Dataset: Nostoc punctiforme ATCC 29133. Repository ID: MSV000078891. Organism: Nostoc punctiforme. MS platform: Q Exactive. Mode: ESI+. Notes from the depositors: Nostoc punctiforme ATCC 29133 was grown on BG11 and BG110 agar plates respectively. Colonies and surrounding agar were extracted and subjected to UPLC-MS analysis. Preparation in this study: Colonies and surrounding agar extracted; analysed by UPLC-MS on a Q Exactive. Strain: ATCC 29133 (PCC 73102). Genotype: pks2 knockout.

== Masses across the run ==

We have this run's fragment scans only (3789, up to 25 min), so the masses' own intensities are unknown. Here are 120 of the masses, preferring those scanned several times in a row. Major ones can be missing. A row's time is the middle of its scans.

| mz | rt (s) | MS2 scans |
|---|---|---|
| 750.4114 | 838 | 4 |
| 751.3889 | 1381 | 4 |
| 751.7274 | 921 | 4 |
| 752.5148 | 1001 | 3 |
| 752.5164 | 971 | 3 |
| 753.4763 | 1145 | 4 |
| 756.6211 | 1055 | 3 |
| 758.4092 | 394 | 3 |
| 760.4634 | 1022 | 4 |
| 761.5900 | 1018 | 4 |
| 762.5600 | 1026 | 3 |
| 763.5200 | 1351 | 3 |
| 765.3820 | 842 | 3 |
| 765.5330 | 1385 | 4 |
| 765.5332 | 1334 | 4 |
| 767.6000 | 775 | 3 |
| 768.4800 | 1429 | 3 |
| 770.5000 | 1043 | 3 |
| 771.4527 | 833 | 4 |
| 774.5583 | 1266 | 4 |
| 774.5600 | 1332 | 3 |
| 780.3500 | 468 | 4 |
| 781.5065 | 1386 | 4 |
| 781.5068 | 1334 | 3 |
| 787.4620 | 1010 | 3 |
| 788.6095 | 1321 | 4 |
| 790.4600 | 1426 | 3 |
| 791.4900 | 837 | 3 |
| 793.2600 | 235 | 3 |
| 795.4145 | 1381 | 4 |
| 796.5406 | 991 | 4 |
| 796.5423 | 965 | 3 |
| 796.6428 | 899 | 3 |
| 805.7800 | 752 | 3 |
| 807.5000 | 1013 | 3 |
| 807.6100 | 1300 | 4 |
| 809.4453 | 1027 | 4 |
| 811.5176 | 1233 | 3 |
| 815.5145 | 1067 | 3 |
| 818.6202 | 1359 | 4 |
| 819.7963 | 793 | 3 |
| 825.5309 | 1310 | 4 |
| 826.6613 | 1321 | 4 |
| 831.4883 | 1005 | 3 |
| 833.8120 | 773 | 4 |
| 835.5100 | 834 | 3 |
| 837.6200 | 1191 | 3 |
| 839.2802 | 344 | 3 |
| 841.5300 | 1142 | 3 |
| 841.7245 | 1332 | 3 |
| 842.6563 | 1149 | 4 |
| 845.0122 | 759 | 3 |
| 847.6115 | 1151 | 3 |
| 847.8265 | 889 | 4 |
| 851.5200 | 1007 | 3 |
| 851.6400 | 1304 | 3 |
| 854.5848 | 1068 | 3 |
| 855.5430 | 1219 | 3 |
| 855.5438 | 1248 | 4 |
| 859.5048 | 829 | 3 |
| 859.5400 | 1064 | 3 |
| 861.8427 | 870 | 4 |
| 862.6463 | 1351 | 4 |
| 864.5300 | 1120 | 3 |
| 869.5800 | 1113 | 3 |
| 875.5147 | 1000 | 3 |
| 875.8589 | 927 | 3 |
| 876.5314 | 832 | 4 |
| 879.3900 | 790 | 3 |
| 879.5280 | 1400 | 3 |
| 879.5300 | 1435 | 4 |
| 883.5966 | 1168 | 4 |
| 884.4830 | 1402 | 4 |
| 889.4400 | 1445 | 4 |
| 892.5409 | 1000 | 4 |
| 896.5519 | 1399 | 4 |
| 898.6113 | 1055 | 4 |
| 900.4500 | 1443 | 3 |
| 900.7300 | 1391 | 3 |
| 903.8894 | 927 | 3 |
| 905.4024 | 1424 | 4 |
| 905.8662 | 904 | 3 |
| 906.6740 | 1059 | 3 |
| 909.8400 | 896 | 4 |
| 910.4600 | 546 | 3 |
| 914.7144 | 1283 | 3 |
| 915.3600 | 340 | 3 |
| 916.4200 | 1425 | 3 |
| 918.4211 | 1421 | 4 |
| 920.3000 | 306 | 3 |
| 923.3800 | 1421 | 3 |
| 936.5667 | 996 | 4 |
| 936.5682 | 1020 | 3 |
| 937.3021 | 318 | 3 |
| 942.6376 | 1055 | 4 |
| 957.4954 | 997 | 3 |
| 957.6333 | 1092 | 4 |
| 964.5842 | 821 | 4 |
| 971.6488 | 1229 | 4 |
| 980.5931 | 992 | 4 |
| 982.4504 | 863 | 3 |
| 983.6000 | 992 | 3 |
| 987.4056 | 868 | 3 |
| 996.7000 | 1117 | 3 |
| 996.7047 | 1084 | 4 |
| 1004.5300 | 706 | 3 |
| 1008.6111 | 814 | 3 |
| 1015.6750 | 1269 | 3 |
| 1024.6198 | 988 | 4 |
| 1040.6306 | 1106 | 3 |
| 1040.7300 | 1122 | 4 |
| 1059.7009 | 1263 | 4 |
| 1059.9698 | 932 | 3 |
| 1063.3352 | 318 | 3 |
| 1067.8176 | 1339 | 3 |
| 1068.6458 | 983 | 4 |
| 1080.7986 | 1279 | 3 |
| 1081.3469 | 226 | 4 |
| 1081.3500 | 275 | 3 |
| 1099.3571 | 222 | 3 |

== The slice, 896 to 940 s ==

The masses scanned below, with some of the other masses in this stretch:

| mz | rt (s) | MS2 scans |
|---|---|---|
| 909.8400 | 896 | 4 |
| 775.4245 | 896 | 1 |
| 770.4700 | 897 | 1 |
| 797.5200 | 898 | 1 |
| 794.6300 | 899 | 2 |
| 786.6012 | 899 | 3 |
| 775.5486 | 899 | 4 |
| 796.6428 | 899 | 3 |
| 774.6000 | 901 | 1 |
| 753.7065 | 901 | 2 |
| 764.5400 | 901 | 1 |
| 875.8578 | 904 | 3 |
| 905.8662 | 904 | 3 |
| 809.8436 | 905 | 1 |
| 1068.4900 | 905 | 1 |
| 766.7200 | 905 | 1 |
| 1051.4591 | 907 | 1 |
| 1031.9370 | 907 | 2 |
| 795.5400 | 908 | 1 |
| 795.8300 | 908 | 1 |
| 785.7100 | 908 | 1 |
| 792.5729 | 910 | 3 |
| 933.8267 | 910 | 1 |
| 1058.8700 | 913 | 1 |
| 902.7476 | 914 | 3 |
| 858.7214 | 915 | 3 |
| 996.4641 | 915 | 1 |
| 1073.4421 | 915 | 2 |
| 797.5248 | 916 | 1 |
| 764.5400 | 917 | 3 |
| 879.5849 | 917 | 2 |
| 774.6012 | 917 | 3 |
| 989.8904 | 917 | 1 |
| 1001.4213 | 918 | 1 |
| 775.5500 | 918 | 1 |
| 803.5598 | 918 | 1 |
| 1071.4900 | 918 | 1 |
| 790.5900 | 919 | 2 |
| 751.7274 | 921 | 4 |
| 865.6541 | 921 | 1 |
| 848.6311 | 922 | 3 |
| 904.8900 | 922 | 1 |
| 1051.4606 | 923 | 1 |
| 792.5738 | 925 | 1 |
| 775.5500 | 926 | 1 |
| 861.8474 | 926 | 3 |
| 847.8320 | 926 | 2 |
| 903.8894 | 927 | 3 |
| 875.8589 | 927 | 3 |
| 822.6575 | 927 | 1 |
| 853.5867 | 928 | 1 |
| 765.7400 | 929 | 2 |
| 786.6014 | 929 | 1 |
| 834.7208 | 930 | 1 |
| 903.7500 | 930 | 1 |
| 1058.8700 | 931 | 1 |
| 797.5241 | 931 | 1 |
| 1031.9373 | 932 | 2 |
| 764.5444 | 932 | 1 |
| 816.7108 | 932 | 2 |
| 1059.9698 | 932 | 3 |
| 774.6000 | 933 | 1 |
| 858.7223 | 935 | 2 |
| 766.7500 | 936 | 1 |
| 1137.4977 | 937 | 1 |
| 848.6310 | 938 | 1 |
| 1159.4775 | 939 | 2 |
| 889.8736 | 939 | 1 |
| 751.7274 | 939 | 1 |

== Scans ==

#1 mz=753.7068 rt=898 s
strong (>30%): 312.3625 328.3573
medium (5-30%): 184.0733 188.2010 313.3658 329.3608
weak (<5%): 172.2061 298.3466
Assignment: Unknown.

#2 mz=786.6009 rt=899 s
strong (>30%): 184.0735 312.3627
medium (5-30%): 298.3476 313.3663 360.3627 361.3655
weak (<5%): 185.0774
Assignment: [M+H]+ of PC 36:2, C44H84NO8P (rule-based lipid annotation).
Peak assignments:
  184.0735 C5H15NO4P+
  298.3476 C20H44N+
  312.3627 C21H46N+
  360.3627 C25H46N+

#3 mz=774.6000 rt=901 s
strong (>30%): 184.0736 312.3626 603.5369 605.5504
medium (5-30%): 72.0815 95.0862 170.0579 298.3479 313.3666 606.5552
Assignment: Lipid: PC 35:1 (C43H84NO8P, [M+H]+).
Peak assignments:
  72.0815 C4H10N+
  95.0862 C7H11+
  170.0579 C4H13NO4P+
  184.0736 C5H15NO4P+
  298.3479 C20H44N+
  312.3626 C21H46N+
  603.5369 C39H71O4+
  605.5504 C39H73O4+

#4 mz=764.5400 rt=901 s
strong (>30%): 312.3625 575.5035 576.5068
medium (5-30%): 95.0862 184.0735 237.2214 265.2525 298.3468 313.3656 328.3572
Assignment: Level 4: C40H79NO10P+.
Peak assignments:
  95.0862 C7H11+
  184.0735 C5H15NO4P+
  237.2214 C16H29O+
  265.2525 C18H33O+
  298.3468 C20H44N+
  312.3625 C21H46N+
  328.3572 C21H46NO+
  575.5035 C37H67O4+

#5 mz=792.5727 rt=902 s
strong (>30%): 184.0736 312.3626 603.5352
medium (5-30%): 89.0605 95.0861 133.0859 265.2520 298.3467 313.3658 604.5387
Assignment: Level 4: C42H83NO10P+.
Peak assignments:
  95.0861 C7H11+
  184.0736 C5H15NO4P+
  298.3467 C20H44N+
  312.3626 C21H46N+
  603.5352 C39H71O4+

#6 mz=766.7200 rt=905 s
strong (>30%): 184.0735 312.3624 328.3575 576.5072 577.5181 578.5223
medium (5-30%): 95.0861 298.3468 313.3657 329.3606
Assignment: Fragments with one fitting formula: 95.0861 C7H11+.

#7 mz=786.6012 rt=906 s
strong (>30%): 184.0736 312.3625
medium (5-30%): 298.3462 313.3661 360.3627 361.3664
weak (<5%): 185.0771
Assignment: phosphatidylcholine; PC 36:2; C44H84NO8P; [M+H]+. Only the total of carbons and double bonds is known.
Peak assignments:
  184.0736 C5H15NO4P+
  312.3625 C21H46N+
  360.3627 C25H46N+

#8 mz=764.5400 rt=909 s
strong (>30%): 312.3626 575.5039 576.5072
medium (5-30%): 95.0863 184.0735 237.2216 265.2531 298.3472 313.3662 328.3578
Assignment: Precursor ion composition C40H79NO10P+; no structure assigned.
Peak assignments:
  95.0863 C7H11+
  184.0735 C5H15NO4P+
  237.2216 C16H29O+
  265.2531 C18H33O+
  298.3472 C20H44N+
  312.3626 C21H46N+
  328.3578 C21H46NO+
  575.5039 C37H67O4+

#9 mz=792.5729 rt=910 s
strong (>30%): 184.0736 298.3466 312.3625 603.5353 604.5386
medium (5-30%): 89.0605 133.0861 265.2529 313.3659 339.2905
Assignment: The ion is best explained as C42H83NO10P+.
Peak assignments:
  184.0736 C5H15NO4P+
  265.2529 C18H33O+
  298.3466 C20H44N+
  312.3625 C21H46N+
  339.2905 C21H39O3+
  603.5353 C39H71O4+

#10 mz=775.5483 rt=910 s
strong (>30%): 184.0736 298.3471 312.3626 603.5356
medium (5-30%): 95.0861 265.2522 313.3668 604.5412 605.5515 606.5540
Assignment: Fragments with one fitting formula: 95.0861 C7H11+.

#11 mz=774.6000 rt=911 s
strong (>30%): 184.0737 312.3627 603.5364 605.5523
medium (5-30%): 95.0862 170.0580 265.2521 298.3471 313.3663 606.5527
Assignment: Level 3: PC 35:1 | C43H84NO8P | [M+H]+.
Peak assignments:
  95.0862 C7H11+
  170.0580 C4H13NO4P+
  184.0737 C5H15NO4P+
  265.2521 C18H33O+
  298.3471 C20H44N+
  312.3627 C21H46N+
  603.5364 C39H71O4+
  605.5523 C39H73O4+

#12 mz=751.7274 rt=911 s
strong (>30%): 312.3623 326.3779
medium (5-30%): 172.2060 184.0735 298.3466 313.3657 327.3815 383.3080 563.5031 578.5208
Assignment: Fragments with one fitting formula: 172.2060 C11H26N+.

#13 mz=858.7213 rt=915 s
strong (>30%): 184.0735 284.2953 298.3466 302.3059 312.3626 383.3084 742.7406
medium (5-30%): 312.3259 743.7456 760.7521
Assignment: Unassigned.

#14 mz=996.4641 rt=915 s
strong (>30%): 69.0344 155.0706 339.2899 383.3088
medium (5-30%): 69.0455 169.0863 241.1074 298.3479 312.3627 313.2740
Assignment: Fragments with one fitting formula: 155.0706 C8H11O3+, 69.0455 C3H5N2+, 69.0344 C4H5O+.

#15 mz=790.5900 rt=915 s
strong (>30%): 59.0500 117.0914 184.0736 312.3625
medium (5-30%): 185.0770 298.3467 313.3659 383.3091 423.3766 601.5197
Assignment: Fragments with one fitting formula: 117.0914 C6H13O2+, 59.0500 C3H7O+.

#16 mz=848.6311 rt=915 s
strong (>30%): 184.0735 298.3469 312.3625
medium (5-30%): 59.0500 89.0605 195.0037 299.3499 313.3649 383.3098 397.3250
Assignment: Fragments with one fitting formula: 89.0605 C4H9O2+, 59.0500 C3H7O+.

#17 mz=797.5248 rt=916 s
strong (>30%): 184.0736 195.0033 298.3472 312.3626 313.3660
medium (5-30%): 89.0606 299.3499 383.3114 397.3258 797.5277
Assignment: Fragments with one fitting formula: 89.0606 C4H9O2+.

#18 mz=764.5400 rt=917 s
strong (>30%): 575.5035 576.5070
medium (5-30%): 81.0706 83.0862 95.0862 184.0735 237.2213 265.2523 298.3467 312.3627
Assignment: Lipid: PG 34:2 (C40H75O10P, [M+NH4]+).
Peak assignments:
  81.0706 C6H9+
  83.0862 C6H11+
  95.0862 C7H11+
  237.2213 C16H29O+
  265.2523 C18H33O+
  298.3467 C20H44N+
  312.3627 C21H46N+
  575.5035 C37H67O4+

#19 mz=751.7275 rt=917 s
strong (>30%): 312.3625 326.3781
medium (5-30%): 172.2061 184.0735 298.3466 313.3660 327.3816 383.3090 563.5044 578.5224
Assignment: Fragments with one fitting formula: 172.2061 C11H26N+.

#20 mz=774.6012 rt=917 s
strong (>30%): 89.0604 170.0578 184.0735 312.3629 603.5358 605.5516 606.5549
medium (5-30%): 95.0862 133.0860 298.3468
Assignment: Level 3: PC 35:1 | C43H84NO8P | [M+H]+.
Peak assignments:
  95.0862 C7H11+
  170.0578 C4H13NO4P+
  184.0735 C5H15NO4P+
  298.3468 C20H44N+
  312.3629 C21H46N+
  603.5358 C39H71O4+
  605.5516 C39H73O4+

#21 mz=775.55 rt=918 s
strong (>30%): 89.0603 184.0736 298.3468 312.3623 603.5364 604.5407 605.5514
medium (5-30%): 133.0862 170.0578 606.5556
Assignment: Fragments with one fitting formula: 133.0862 C6H13O3+, 89.0603 C4H9O2+.

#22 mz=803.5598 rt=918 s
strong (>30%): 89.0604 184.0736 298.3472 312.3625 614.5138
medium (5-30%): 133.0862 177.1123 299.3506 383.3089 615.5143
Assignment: Fragments with one fitting formula: 133.0862 C6H13O3+, 89.0604 C4H9O2+.

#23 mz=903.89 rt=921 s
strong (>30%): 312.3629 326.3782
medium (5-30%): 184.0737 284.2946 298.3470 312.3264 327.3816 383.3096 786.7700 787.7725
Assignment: No confident match or formula.

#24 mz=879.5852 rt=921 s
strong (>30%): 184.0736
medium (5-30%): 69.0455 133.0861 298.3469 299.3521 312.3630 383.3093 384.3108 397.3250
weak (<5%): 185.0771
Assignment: Fragments with one fitting formula: 133.0861 C6H13O3+, 69.0455 C3H5N2+.

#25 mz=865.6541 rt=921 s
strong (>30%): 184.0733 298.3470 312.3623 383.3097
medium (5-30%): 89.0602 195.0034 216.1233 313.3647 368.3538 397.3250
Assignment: Fragments with one fitting formula: 89.0602 C4H9O2+.

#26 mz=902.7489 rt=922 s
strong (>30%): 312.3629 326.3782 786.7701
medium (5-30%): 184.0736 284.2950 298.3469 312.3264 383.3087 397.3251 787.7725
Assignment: Unassigned.

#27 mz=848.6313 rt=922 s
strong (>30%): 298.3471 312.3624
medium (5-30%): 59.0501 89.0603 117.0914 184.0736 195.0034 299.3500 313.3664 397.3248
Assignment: Fragments with one fitting formula: 117.0914 C6H13O2+, 89.0603 C4H9O2+.

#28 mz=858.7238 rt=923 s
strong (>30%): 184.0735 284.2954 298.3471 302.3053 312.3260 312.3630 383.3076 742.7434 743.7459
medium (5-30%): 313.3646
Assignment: Unknown.

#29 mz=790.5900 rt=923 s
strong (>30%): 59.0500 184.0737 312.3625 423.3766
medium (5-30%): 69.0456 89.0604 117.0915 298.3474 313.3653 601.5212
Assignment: Fragments with one fitting formula: 117.0915 C6H13O2+, 89.0604 C4H9O2+, 69.0456 C3H5N2+, 59.0500 C3H7O+.

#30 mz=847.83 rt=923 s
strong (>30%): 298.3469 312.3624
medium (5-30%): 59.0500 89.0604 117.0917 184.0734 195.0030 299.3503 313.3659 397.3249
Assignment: Fragments with one fitting formula: 117.0917 C6H13O2+, 89.0604 C4H9O2+, 59.0500 C3H7O+.

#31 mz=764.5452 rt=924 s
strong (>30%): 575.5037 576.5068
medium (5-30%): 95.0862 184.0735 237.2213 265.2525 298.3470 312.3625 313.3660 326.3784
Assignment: Formula only (level 4): ion C40H79NO10P+; adduct uncertain.
Peak assignments:
  95.0862 C7H11+
  184.0735 C5H15NO4P+
  237.2213 C16H29O+
  265.2525 C18H33O+
  298.3470 C20H44N+
  312.3625 C21H46N+
  326.3784 C22H48N+
  575.5037 C37H67O4+

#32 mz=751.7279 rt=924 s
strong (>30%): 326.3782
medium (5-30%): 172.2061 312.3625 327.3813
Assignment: Fragments with one fitting formula: 172.2061 C11H26N+.

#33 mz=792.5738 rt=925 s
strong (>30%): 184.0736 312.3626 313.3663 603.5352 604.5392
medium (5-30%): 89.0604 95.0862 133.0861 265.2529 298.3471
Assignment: Precursor ion composition C42H83NO10P+; no structure assigned.
Peak assignments:
  95.0862 C7H11+
  184.0736 C5H15NO4P+
  265.2529 C18H33O+
  298.3471 C20H44N+
  312.3626 C21H46N+
  603.5352 C39H71O4+

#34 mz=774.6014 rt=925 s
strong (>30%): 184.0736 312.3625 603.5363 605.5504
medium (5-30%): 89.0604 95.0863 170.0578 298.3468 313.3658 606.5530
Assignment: phosphatidylcholine; PC 35:1; C43H84NO8P; [M+H]+. Only the total of carbons and double bonds is known.
Peak assignments:
  95.0863 C7H11+
  170.0578 C4H13NO4P+
  184.0736 C5H15NO4P+
  298.3468 C20H44N+
  312.3625 C21H46N+
  603.5363 C39H71O4+
  605.5504 C39H73O4+

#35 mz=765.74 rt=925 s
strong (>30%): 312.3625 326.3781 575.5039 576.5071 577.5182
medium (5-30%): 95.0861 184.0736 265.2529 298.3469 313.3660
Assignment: Fragments with one fitting formula: 95.0861 C7H11+.

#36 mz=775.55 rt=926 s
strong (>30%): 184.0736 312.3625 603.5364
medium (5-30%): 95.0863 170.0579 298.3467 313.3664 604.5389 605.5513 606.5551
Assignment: Fragments with one fitting formula: 95.0863 C7H11+.

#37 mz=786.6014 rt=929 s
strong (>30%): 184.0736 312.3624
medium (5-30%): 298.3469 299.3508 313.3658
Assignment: phosphatidylcholine; PC 36:2; C44H84NO8P; [M+H]+.
Peak assignments:
  184.0736 C5H15NO4P+
  298.3469 C20H44N+
  312.3624 C21H46N+

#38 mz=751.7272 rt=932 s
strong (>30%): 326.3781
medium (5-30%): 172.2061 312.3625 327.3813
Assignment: Fragments with one fitting formula: 172.2061 C11H26N+.

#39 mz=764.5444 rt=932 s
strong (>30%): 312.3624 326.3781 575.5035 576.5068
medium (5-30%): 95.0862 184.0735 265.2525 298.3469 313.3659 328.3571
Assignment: The ion is best explained as C40H79NO10P+.
Peak assignments:
  95.0862 C7H11+
  184.0735 C5H15NO4P+
  265.2525 C18H33O+
  298.3469 C20H44N+
  312.3624 C21H46N+
  326.3781 C22H48N+
  328.3571 C21H46NO+
  575.5035 C37H67O4+

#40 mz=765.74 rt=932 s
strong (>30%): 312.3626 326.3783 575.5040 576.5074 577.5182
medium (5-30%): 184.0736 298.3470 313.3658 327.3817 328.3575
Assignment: No confident match or formula.

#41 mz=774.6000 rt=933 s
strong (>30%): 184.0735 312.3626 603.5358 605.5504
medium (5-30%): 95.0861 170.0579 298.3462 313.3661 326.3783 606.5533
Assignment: Fragments with one fitting formula: 95.0861 C7H11+.

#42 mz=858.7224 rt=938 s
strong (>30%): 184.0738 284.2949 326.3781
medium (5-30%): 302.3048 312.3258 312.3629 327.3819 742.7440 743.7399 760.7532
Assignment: No annotation.

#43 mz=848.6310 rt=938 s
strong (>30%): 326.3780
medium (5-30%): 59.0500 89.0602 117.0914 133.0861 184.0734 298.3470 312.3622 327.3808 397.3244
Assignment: Fragments with one fitting formula: 133.0861 C6H13O3+, 117.0914 C6H13O2+, 89.0602 C4H9O2+, 59.0500 C3H7O+.

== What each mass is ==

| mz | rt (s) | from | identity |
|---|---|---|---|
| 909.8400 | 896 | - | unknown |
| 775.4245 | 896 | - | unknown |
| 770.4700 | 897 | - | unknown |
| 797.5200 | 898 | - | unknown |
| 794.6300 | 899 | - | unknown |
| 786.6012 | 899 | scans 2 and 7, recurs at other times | PC 36:2, C44H84NO8P [M+H]+ (perhaps background, or a peak's tail) |
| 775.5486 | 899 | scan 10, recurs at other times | unknown (perhaps background, or a peak's tail) |
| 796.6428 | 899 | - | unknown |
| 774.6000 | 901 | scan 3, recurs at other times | PC 35:1, C43H84NO8P [M+H]+ (perhaps background, or a peak's tail) |
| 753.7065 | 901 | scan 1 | unknown |
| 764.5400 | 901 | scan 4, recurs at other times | C40H79NO10P+ (perhaps background, or a peak's tail) |
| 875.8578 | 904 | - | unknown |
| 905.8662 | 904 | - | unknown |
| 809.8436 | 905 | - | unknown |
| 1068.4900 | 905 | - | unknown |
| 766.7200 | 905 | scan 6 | unknown |
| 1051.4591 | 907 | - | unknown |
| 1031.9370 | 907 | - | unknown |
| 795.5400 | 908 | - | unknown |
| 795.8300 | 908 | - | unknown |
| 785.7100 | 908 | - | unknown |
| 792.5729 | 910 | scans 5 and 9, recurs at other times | C42H83NO10P+ (perhaps background, or a peak's tail) |
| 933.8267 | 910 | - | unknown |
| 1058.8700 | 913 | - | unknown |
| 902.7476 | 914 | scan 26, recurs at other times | unknown (perhaps background, or a peak's tail) |
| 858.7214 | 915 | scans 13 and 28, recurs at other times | unknown (perhaps background, or a peak's tail) |
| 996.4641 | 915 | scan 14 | unknown |
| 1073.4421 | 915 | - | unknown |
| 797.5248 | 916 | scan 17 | unknown |
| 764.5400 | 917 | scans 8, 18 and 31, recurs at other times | PG 34:2 or its isomer BMP, C40H75O10P [M+NH4]+ (perhaps background, or a peak's tail) |
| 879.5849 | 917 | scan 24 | unknown |
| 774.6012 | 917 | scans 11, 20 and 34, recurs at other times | PC 35:1, C43H84NO8P [M+H]+ (perhaps background, or a peak's tail) |
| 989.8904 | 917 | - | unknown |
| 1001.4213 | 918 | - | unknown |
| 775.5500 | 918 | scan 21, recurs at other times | unknown (perhaps background, or a peak's tail) |
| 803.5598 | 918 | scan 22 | unknown |
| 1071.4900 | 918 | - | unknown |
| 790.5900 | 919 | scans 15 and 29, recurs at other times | unknown (perhaps background, or a peak's tail) |
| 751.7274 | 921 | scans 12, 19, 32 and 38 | unknown |
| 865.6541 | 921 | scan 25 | unknown |
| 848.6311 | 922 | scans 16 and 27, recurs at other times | unknown (perhaps background, or a peak's tail) |
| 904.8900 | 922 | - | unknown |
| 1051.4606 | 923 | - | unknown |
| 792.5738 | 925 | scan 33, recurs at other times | C42H83NO10P+ (perhaps background, or a peak's tail) |
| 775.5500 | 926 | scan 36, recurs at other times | unknown (perhaps background, or a peak's tail) |
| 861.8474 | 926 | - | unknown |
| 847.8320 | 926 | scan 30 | unknown |
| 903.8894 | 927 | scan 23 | unknown |
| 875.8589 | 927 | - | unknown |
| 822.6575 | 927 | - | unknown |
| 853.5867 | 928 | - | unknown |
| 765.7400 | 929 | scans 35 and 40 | unknown |
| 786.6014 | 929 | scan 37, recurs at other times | PC 36:2, C44H84NO8P [M+H]+ (perhaps background, or a peak's tail) |
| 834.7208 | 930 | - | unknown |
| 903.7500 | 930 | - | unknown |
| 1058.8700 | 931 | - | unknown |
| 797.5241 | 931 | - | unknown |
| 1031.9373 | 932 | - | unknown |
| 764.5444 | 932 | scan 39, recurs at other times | C40H79NO10P+ (perhaps background, or a peak's tail) |
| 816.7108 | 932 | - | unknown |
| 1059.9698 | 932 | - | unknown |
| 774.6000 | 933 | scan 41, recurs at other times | unknown (perhaps background, or a peak's tail) |
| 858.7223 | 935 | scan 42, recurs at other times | unknown (perhaps background, or a peak's tail) |
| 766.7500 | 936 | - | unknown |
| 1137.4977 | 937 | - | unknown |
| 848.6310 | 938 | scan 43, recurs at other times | unknown (perhaps background, or a peak's tail) |
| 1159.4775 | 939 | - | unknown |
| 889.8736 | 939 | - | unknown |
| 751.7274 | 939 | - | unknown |